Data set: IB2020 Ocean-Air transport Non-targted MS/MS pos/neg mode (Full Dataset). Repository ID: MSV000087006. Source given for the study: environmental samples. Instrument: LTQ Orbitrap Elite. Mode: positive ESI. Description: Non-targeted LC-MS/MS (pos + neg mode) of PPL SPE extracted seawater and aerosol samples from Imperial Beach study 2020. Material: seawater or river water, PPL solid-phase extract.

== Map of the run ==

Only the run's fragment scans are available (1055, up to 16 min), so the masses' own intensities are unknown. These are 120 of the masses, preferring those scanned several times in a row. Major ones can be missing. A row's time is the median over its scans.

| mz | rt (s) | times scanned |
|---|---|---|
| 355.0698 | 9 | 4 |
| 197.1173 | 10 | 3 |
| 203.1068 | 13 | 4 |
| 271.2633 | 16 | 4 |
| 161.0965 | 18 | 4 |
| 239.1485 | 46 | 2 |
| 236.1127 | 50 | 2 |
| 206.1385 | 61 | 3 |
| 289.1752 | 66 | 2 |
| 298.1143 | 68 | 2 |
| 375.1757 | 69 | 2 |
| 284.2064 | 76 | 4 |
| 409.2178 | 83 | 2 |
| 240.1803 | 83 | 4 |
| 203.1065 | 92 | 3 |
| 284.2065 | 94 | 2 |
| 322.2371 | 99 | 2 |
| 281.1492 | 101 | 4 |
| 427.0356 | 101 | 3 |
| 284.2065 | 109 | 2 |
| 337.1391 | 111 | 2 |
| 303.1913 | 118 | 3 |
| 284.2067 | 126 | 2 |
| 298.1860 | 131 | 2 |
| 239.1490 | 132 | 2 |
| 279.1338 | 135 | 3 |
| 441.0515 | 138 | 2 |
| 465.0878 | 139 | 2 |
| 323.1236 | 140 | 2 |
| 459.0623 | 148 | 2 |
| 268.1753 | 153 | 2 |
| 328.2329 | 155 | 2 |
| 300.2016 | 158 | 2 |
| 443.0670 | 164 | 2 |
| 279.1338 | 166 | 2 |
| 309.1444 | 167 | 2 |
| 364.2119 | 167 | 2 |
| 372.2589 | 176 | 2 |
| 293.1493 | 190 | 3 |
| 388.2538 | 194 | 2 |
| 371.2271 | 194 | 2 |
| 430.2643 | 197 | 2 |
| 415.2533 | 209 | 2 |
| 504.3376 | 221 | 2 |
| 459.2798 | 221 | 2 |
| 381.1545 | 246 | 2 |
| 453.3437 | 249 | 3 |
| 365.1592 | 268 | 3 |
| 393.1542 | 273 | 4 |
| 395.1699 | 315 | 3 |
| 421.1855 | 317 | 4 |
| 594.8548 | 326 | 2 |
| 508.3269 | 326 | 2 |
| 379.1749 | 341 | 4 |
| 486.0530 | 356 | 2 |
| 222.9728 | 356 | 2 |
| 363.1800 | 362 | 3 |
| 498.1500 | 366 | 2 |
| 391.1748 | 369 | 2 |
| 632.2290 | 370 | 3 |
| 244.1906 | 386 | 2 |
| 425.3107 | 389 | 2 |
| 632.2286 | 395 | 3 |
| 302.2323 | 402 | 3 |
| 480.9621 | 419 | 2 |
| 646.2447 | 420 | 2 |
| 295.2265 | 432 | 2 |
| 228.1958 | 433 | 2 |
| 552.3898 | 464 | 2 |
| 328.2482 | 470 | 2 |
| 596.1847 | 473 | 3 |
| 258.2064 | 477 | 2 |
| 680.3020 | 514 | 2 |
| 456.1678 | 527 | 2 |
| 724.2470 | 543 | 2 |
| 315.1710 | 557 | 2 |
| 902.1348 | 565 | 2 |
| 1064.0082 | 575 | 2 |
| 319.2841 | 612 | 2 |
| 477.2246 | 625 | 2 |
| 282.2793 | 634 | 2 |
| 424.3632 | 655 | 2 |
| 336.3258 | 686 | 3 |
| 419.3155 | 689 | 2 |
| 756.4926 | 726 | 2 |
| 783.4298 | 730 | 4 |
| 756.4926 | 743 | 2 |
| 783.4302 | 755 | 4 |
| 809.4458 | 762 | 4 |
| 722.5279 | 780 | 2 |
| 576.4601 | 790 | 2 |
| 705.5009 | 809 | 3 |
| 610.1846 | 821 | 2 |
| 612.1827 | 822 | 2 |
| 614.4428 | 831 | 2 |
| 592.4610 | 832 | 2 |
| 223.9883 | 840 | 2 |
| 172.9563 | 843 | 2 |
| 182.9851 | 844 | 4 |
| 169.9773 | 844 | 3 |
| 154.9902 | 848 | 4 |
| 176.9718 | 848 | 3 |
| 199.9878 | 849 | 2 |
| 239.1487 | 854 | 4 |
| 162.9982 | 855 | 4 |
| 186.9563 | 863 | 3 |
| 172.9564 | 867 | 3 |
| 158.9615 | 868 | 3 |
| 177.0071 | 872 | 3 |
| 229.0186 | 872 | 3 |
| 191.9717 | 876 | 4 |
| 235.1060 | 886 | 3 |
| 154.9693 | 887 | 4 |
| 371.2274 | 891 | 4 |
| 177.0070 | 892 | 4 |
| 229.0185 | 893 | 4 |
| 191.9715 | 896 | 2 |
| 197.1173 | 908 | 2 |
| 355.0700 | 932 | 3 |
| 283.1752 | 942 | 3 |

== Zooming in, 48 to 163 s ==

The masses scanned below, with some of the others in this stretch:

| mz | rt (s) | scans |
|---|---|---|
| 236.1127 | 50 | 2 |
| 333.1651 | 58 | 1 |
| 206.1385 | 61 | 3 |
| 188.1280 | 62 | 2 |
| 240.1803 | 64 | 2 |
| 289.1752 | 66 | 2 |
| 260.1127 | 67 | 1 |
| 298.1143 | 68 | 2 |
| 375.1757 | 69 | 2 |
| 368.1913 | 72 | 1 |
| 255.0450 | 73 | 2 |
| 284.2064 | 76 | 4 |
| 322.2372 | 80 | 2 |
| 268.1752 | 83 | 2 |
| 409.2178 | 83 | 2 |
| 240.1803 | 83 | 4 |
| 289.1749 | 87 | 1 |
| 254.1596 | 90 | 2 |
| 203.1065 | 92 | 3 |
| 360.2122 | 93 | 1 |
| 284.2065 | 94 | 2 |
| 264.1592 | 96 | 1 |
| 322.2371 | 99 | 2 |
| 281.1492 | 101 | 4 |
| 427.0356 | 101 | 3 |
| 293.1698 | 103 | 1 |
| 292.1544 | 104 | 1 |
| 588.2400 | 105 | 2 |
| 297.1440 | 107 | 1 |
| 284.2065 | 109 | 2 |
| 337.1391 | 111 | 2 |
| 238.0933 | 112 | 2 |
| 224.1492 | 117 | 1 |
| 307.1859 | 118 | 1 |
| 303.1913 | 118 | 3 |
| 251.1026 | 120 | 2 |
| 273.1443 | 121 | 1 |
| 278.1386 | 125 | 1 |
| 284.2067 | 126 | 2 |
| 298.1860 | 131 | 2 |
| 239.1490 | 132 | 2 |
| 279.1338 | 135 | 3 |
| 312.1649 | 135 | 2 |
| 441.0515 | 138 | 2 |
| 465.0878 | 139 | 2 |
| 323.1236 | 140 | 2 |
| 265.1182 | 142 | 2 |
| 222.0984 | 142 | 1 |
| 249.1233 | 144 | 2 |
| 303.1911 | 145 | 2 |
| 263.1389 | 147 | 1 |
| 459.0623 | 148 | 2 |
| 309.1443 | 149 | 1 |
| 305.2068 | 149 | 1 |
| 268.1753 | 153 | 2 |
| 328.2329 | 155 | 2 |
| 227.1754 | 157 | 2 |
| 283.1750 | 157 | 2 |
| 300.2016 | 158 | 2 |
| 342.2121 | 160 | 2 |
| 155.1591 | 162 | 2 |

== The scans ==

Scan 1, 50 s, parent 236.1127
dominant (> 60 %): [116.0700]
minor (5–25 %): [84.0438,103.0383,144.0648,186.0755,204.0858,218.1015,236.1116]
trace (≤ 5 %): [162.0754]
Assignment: Likely formula C9H17NO6 ([M+H]+, ion C9H18NO6+). Confidence 0.99.
Peaks:
  84.0438 C4H6NO+
  103.0383 C4H7O3+
  116.0700 C5H10NO2+
  144.0648 C6H10NO3+ (loss of C3H8O3)
  162.0754 C6H12NO4+ (loss of C3H6O2)
  186.0755 C8H12NO4+
  204.0858 C8H14NO5+ (loss of CH4O)
  218.1015 C9H16NO5+ (loss of H2O)
  236.1116 C9H18NO6+ (precursor)
Chance of each structure for C9H17NO6 [M+H]+:
  COC(=O)CCC(N)C(=O)OCC(O)CO (in silico) 14%
  something else 86%

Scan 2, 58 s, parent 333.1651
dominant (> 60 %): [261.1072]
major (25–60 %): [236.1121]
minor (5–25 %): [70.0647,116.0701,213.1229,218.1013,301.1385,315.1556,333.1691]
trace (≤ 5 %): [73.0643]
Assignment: Ion formula probably C14H25N2O7+. Confidence 0.69.
Peaks:
  70.0647 C4H8N+
  73.0643 C4H9O+
  116.0701 C5H10NO2+
  213.1229 C10H17N2O3+
  218.1013 C9H16NO5+
  236.1121 C9H18NO6+ (loss of C5H7NO)
  261.1072 C10H17N2O6+ (loss of C4H8O)
  301.1385 C13H21N2O6+ (loss of CH4O)

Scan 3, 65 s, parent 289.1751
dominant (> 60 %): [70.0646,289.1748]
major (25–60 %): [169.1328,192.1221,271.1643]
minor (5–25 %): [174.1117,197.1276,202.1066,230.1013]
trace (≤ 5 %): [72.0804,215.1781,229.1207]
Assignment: Likely formula C13H24N2O5 ([M+H]+, ion C13H25N2O5+). Confidence 0.98. Likely class: Carboxylic acids and derivatives.
Peaks:
  70.0646 C4H8N+
  72.0804 C4H10N+
  169.1328 C9H17N2O+
  174.1117 C8H16NO3+
  192.1221 C8H18NO4+ (loss of C5H7NO)
  197.1276 C10H17N2O2+ (loss of C3H8O3)
  202.1066 C9H16NO4+ (loss of C4H9NO)
  230.1013 C10H16NO5+ (loss of C3H9N)
  271.1643 C13H23N2O4+ (loss of H2O)
  289.1748 C13H25N2O5+ (precursor)
Chance of each structure for C13H24N2O5 [M+H]+:
  CC(C)C(NC(=O)C1CCCN1)C(=O)OCC(O)CO (in silico) 22%
  something else 78%

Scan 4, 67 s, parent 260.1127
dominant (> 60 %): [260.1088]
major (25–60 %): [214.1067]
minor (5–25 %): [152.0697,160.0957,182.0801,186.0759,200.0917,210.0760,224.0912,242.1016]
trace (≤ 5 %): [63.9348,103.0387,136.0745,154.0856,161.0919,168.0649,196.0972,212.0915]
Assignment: Candidate ion formulas, none certain: C11H18NO6+ 0.95. The first would be C11H17NO6 as [M+H]+. Under C11H18NO6+: fragment formulas: 242.1016 C11H16NO5+, 224.0912 C11H14NO4+, 214.1067 C10H16NO4+, 212.0915 C10H14NO4+, 210.0760 C10H12NO4+, 200.0917 C9H14NO4+, 186.0759 C8H12NO4+, 182.0801 C9H12NO3+, 168.0649 C8H10NO3+, 160.0957 C7H14NO3+, 154.0856 C8H12NO2+, 152.0697 C8H10NO2+, 136.0745 C8H10NO+, 103.0387 C4H7O3+. Precursor loses H2O to 242.1016, 2 H2O to 224.0912, CH2O2 to 214.1067, C2H4O2 to 200.0917.

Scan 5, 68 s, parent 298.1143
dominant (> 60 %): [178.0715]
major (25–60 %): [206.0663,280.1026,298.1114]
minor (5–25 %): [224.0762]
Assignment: Composition C11H16N5O5+; not identified further. Confidence 1.00.
Peaks:
  178.0715 C7H8N5O+
  206.0663 C8H8N5O2+ (loss of C3H8O3)
  224.0762 C8H10N5O3+ (loss of C3H6O2)
  280.1026 C11H14N5O4+ (loss of H2O)
  298.1114 C11H16N5O5+ (precursor)

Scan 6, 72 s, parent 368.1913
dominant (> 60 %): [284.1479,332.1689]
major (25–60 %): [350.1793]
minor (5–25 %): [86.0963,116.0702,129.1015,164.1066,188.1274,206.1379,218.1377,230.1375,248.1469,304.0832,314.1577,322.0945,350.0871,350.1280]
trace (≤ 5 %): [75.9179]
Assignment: Likely formula C15H29NO9 ([M+H]+, ion C15H30NO9+). Confidence 0.83.
Peaks:
  86.0963 C5H12N+
  116.0702 C5H10NO2+
  164.1066 C10H14NO+
  188.1274 C9H18NO3+
  206.1379 C9H20NO4+
  218.1377 C10H20NO4+
  230.1375 C11H20NO4+
  284.1479 C14H22NO5+
  314.1577 C15H24NO6+ (loss of 3 H2O)
  332.1689 C15H26NO7+ (loss of 2 H2O)
  350.1793 C15H28NO8+ (loss of H2O)

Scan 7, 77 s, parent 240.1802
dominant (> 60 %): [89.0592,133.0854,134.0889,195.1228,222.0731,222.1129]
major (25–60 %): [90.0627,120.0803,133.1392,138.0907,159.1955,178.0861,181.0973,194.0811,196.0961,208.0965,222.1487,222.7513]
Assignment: Composition C10H26NO5+; not identified further. A better scan would help confirm this.

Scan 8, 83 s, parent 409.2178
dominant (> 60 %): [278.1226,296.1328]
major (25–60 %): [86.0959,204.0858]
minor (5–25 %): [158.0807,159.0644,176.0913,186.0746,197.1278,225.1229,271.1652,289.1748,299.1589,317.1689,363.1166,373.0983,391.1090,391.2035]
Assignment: Likely formula C17H32N2O9 ([M+H]+, ion C17H33N2O9+). Confidence 0.89.
Peaks:
  86.0959 C5H12N+
  158.0807 C7H12NO3+
  159.0644 C7H11O4+
  176.0913 C7H14NO4+
  186.0746 C8H12NO4+
  197.1278 C10H17N2O2+
  204.0858 C8H14NO5+
  278.1226 C11H20NO7+
  289.1748 C13H25N2O5+
  296.1328 C11H22NO8+
  299.1589 C14H23N2O5+
  317.1689 C14H25N2O6+ (loss of C3H8O3)
Chance of each structure for C17H32N2O9 [M+H]+:
  CCC(C)C(N)C(=O)NC(CCC(=O)OCC(O)CO)C(=O)OCC(O)CO (in silico) 9%
  CC(C)CC(N)C(=O)NC(CCC(=O)OCC(O)CO)C(=O)OCC(O)CO (in silico) 6%
  something else 85%

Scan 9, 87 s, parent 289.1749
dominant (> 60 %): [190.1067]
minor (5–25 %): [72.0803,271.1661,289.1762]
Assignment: Likely formula C13H24N2O5 ([M+H]+, ion C13H25N2O5+). Confidence 0.99.
Peaks:
  72.0803 C4H10N+
  190.1067 C8H16NO4+ (loss of C5H9NO)
  289.1762 C13H25N2O5+ (precursor)
Chance of each structure for C13H24N2O5 [M+H]+:
  CC(C)C(N)C(=O)N1CCCC1C(=O)OCC(O)CO (in silico) 23%
  something else 77%

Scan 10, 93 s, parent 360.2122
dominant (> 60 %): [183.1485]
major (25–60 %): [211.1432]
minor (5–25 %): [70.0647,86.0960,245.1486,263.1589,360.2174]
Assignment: Likely formula C16H29N3O6 ([M+H]+, ion C16H30N3O6+). Confidence 0.99.
Peaks:
  70.0647 C4H8N+
  86.0960 C5H12N+
  183.1485 C10H19N2O+
  211.1432 C11H19N2O2+
  245.1486 C11H21N2O4+
  263.1589 C11H23N2O5+ (loss of C5H7NO)

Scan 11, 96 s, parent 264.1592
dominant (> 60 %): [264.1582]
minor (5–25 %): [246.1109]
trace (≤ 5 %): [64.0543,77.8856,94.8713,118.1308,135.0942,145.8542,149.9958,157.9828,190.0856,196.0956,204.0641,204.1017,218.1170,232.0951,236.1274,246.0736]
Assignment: Ion formula probably C15H22NO3+.

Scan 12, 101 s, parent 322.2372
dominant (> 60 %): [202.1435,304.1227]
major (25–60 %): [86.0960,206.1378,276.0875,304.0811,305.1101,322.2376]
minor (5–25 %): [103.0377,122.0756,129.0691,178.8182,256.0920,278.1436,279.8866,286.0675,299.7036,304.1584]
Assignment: Low-mass fragments fit 86.0960 C5H12N+.

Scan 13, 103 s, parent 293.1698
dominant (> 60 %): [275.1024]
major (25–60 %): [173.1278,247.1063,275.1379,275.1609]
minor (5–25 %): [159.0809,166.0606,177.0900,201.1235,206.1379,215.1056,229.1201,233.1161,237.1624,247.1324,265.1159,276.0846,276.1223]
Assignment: Ion formula probably C12H25N2O6+. A better scan would help confirm this.

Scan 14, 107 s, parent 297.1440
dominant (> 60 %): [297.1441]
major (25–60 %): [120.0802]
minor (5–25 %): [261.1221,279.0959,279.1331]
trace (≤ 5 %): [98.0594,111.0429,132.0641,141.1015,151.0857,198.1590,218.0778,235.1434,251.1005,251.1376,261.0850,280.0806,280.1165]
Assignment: Likely formula C14H20N2O5 ([M+H]+, ion C14H21N2O5+). Confidence 0.92.
Peaks:
  98.0594 C5H8NO+
  111.0429 C6H7O2+
  120.0802 C8H10N+
  132.0641 C5H10NO3+
  141.1015 C7H13N2O+
  151.0857 C8H11N2O+
  235.1434 C13H19N2O2+ (loss of CH2O3)
  251.1376 C13H19N2O3+ (loss of CH2O2)
  261.1221 C14H17N2O3+ (loss of 2 H2O)
  279.1331 C14H19N2O4+ (loss of H2O)
  280.1165 C14H18NO5+ (loss of NH3)
  297.1441 C14H21N2O5+ (precursor)
Chance of each structure for C14H20N2O5 [M+H]+:
  NC(Cc1ccccc1)C(=O)NCC(=O)OCC(O)CO (in silico) 22%
  something else 78%

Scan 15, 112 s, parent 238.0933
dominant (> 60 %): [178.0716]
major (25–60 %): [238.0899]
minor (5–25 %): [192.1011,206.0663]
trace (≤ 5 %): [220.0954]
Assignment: Ion formula probably C9H12N5O3+. Confidence 0.67.
Peaks:
  178.0716 C7H8N5O+ (loss of C2H4O2)
  206.0663 C8H8N5O2+ (loss of CH4O)
  238.0899 C9H12N5O3+ (precursor)
Chance of each structure for C9H11N5O3 [M+H]+:
  COC(=O)C(C)Nc1nc2nc[nH]c2c(=O)[nH]1 (in silico) 14%
  something else 86%

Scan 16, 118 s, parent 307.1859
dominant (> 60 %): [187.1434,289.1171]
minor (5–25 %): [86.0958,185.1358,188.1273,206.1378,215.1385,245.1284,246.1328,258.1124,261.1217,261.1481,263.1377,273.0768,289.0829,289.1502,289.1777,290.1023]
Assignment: Likely formula C13H26N2O6 ([M+H]+, ion C13H27N2O6+).

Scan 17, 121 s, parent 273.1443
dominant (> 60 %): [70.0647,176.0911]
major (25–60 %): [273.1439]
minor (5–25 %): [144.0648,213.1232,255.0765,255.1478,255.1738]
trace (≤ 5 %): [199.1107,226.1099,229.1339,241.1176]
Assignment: Likely formula C12H20N2O5 ([M+H]+, ion C12H21N2O5+). Confidence 0.95. Likely class: Carboxylic acids and derivatives.
Peaks:
  70.0647 C4H8N+
  144.0648 C6H10NO3+
  176.0911 C7H14NO4+ (loss of C5H7NO)
  213.1232 C10H17N2O3+ (loss of C2H4O2)
  241.1176 C11H17N2O4+ (loss of CH4O)
  273.1439 C12H21N2O5+ (precursor)
Chance of each structure for C12H20N2O5 [M+H]+:
  COC(=O)CCC(NC(=O)C1CCCN1)C(=O)OC (in silico) 19%
  2-[[(2S)-pyrrolidine-2-carbonyl]amino]heptanedioic acid, O=C(O)CCCCC(NC(=O)C1CCCN1)C(=O)O 4%
  something else 77%

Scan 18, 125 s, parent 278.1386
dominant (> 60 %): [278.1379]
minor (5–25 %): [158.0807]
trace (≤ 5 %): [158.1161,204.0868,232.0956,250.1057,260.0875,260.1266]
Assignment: Ion formula probably C15H20NO4+. Confidence 0.85.
Peaks:
  158.0807 C7H12NO3+
  158.1161 C8H16NO2+
  232.0956 C13H14NO3+ (loss of C2H6O)
  250.1057 C13H16NO4+ (loss of C2H4)
  260.1266 C15H18NO3+ (loss of H2O)
  278.1379 C15H20NO4+ (precursor)

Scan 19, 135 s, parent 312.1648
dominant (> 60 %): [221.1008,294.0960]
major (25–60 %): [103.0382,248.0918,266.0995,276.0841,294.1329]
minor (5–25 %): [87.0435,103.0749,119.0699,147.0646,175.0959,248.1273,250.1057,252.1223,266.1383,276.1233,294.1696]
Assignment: Ion formula probably C12H26NO8+. A better scan would help confirm this.

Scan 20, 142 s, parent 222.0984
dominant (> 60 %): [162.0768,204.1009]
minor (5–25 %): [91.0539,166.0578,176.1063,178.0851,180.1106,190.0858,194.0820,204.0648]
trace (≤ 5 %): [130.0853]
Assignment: Precursor loses C2H4O2 to 162.0768. Low-mass fragments fit 162.0768 C7H8N5+, 91.0539 C7H7+.

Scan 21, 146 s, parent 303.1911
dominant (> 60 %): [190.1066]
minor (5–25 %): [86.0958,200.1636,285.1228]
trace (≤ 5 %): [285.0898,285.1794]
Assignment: Candidate ion formulas, none certain: C14H27N2O5+ 0.88. The first would be C14H26N2O5 as [M+H]+. Under C14H27N2O5+: fragments: 285.1794 C14H25N2O4+, 200.1636 C11H22NO2+, 190.1066 C8H16NO4+, 86.0958 C5H12N+.

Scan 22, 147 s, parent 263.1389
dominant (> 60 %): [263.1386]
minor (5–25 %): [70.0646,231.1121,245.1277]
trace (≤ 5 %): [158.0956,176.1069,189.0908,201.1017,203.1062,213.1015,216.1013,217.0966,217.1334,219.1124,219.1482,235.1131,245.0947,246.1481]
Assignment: Composition C14H19N2O3+; not identified further. Confidence 0.99.
Peaks:
  70.0646 C4H8N+
  158.0956 C11H12N+
  176.1069 C11H14NO+ (loss of C3H5NO2)
  189.0908 C12H13O2+ (loss of C2H6N2O)
  201.1017 C12H13N2O+ (loss of C2H6O2)
  203.1062 C13H15O2+ (loss of CH4N2O)
  213.1015 C13H13N2O+
  216.1013 C13H14NO2+ (loss of CH5NO)
  217.0966 C12H13N2O2+ (loss of C2H6O)
  217.1334 C13H17N2O+ (loss of CH2O2)
  219.1124 C12H15N2O2+ (loss of C2H4O)
  219.1482 C13H19N2O+ (loss of CO2)
  231.1121 C13H15N2O2+ (loss of CH4O)
  245.1277 C14H17N2O2+ (loss of H2O)
  263.1386 C14H19N2O3+ (precursor)

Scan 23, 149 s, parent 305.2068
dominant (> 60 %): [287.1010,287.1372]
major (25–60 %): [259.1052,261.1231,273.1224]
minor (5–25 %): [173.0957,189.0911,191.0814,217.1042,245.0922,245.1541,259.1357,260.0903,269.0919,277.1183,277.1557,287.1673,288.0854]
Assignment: Composition C14H29N2O5+; not identified further. A better scan would help confirm this.

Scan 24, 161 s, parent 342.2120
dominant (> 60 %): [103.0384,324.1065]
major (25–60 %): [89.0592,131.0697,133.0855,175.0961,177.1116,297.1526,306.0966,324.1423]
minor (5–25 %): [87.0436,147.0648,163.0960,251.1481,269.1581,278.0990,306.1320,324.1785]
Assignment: Likely formula C14H28O8 ([M+NH4]+, ion C14H32NO8+). Confidence 0.94.
Peaks:
  87.0436 C4H7O2+
  89.0592 C4H9O2+
  103.0384 C4H7O3+
  131.0697 C6H11O3+
  133.0855 C6H13O3+
  147.0648 C6H11O4+
  163.0960 C7H15O4+
  175.0961 C8H15O4+
  177.1116 C8H17O4+
  251.1481 C11H23O6+ (loss of C3H9NO2)
  269.1581 C11H25O7+ (loss of C3H7NO)
  297.1526 C12H25O8+ (loss of C2H7N)

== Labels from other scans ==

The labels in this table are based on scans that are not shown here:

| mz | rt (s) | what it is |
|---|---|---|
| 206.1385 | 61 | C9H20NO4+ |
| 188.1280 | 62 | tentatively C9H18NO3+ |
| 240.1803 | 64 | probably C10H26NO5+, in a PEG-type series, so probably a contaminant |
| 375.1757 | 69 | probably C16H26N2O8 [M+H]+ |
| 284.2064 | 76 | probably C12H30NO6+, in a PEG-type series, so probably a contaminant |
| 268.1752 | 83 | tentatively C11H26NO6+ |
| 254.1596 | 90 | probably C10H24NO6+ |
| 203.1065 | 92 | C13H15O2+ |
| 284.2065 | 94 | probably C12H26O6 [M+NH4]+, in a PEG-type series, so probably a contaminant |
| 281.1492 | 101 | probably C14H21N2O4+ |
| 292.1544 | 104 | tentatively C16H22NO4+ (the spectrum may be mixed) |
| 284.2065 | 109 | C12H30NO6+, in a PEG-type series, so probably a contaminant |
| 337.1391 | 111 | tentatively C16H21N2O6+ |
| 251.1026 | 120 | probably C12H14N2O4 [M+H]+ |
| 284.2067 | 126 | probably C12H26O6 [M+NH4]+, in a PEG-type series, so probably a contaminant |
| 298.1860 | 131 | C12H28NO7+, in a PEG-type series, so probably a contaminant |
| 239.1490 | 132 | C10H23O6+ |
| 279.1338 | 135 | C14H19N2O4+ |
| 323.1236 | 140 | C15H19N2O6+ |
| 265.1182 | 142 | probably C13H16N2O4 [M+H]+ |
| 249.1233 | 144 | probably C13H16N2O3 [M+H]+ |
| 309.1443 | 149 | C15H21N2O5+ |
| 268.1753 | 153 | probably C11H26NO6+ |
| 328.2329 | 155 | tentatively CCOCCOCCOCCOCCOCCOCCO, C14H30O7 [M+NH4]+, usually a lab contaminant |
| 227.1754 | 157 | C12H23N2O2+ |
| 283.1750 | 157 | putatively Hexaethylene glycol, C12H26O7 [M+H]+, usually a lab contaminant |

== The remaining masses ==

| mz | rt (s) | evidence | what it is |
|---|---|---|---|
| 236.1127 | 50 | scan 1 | probably C9H17NO6 [M+H]+ |
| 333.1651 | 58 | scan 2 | tentatively C14H25N2O7+ |
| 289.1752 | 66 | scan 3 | probably C13H24N2O5 [M+H]+ |
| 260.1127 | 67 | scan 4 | not assigned |
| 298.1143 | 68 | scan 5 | C11H16N5O5+ |
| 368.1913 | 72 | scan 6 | probably C15H29NO9 [M+H]+ |
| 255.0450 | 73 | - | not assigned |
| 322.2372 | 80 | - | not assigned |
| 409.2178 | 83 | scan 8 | probably C17H32N2O9 [M+H]+ |
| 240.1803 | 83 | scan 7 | probably C10H26NO5+, in a PEG-type series, so probably a contaminant |
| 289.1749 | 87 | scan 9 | probably C13H24N2O5 [M+H]+ |
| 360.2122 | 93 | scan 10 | probably C16H29N3O6 [M+H]+ |
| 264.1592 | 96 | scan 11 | tentatively C15H22NO3+ |
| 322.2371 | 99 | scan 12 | not assigned |
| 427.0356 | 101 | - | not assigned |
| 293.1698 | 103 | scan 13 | tentatively C12H25N2O6+ |
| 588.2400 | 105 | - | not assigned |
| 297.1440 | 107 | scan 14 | probably C14H20N2O5 [M+H]+ |
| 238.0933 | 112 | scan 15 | tentatively C9H12N5O3+ |
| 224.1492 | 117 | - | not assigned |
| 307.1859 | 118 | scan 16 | probably C13H26N2O6 [M+H]+ |
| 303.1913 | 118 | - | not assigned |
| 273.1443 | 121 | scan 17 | probably C12H20N2O5 [M+H]+ |
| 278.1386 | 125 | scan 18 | tentatively C15H20NO4+ |
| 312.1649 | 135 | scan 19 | tentatively C12H26NO8+ |
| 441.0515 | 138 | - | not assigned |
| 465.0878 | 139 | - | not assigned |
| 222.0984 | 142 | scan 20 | not assigned |
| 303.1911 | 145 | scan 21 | not assigned |
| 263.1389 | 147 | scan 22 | C14H19N2O3+ |
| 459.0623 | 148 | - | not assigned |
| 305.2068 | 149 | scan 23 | probably C14H29N2O5+ |
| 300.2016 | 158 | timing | probably [M+NH4]+ of the molecule that gives 283.1750 (putatively Hexaethylene glycol), usually a lab contaminant |
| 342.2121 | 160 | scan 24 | probably C14H28O8 [M+NH4]+, in a PEG-type series, so probably a contaminant |
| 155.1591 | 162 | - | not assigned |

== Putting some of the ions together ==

- At 157 s, 2 masses probably come from one molecule, putatively Hexaethylene glycol (C12H26O7), usually a lab contaminant: 283.1750 [M+H]+ and 300.2016 [M+NH4]+.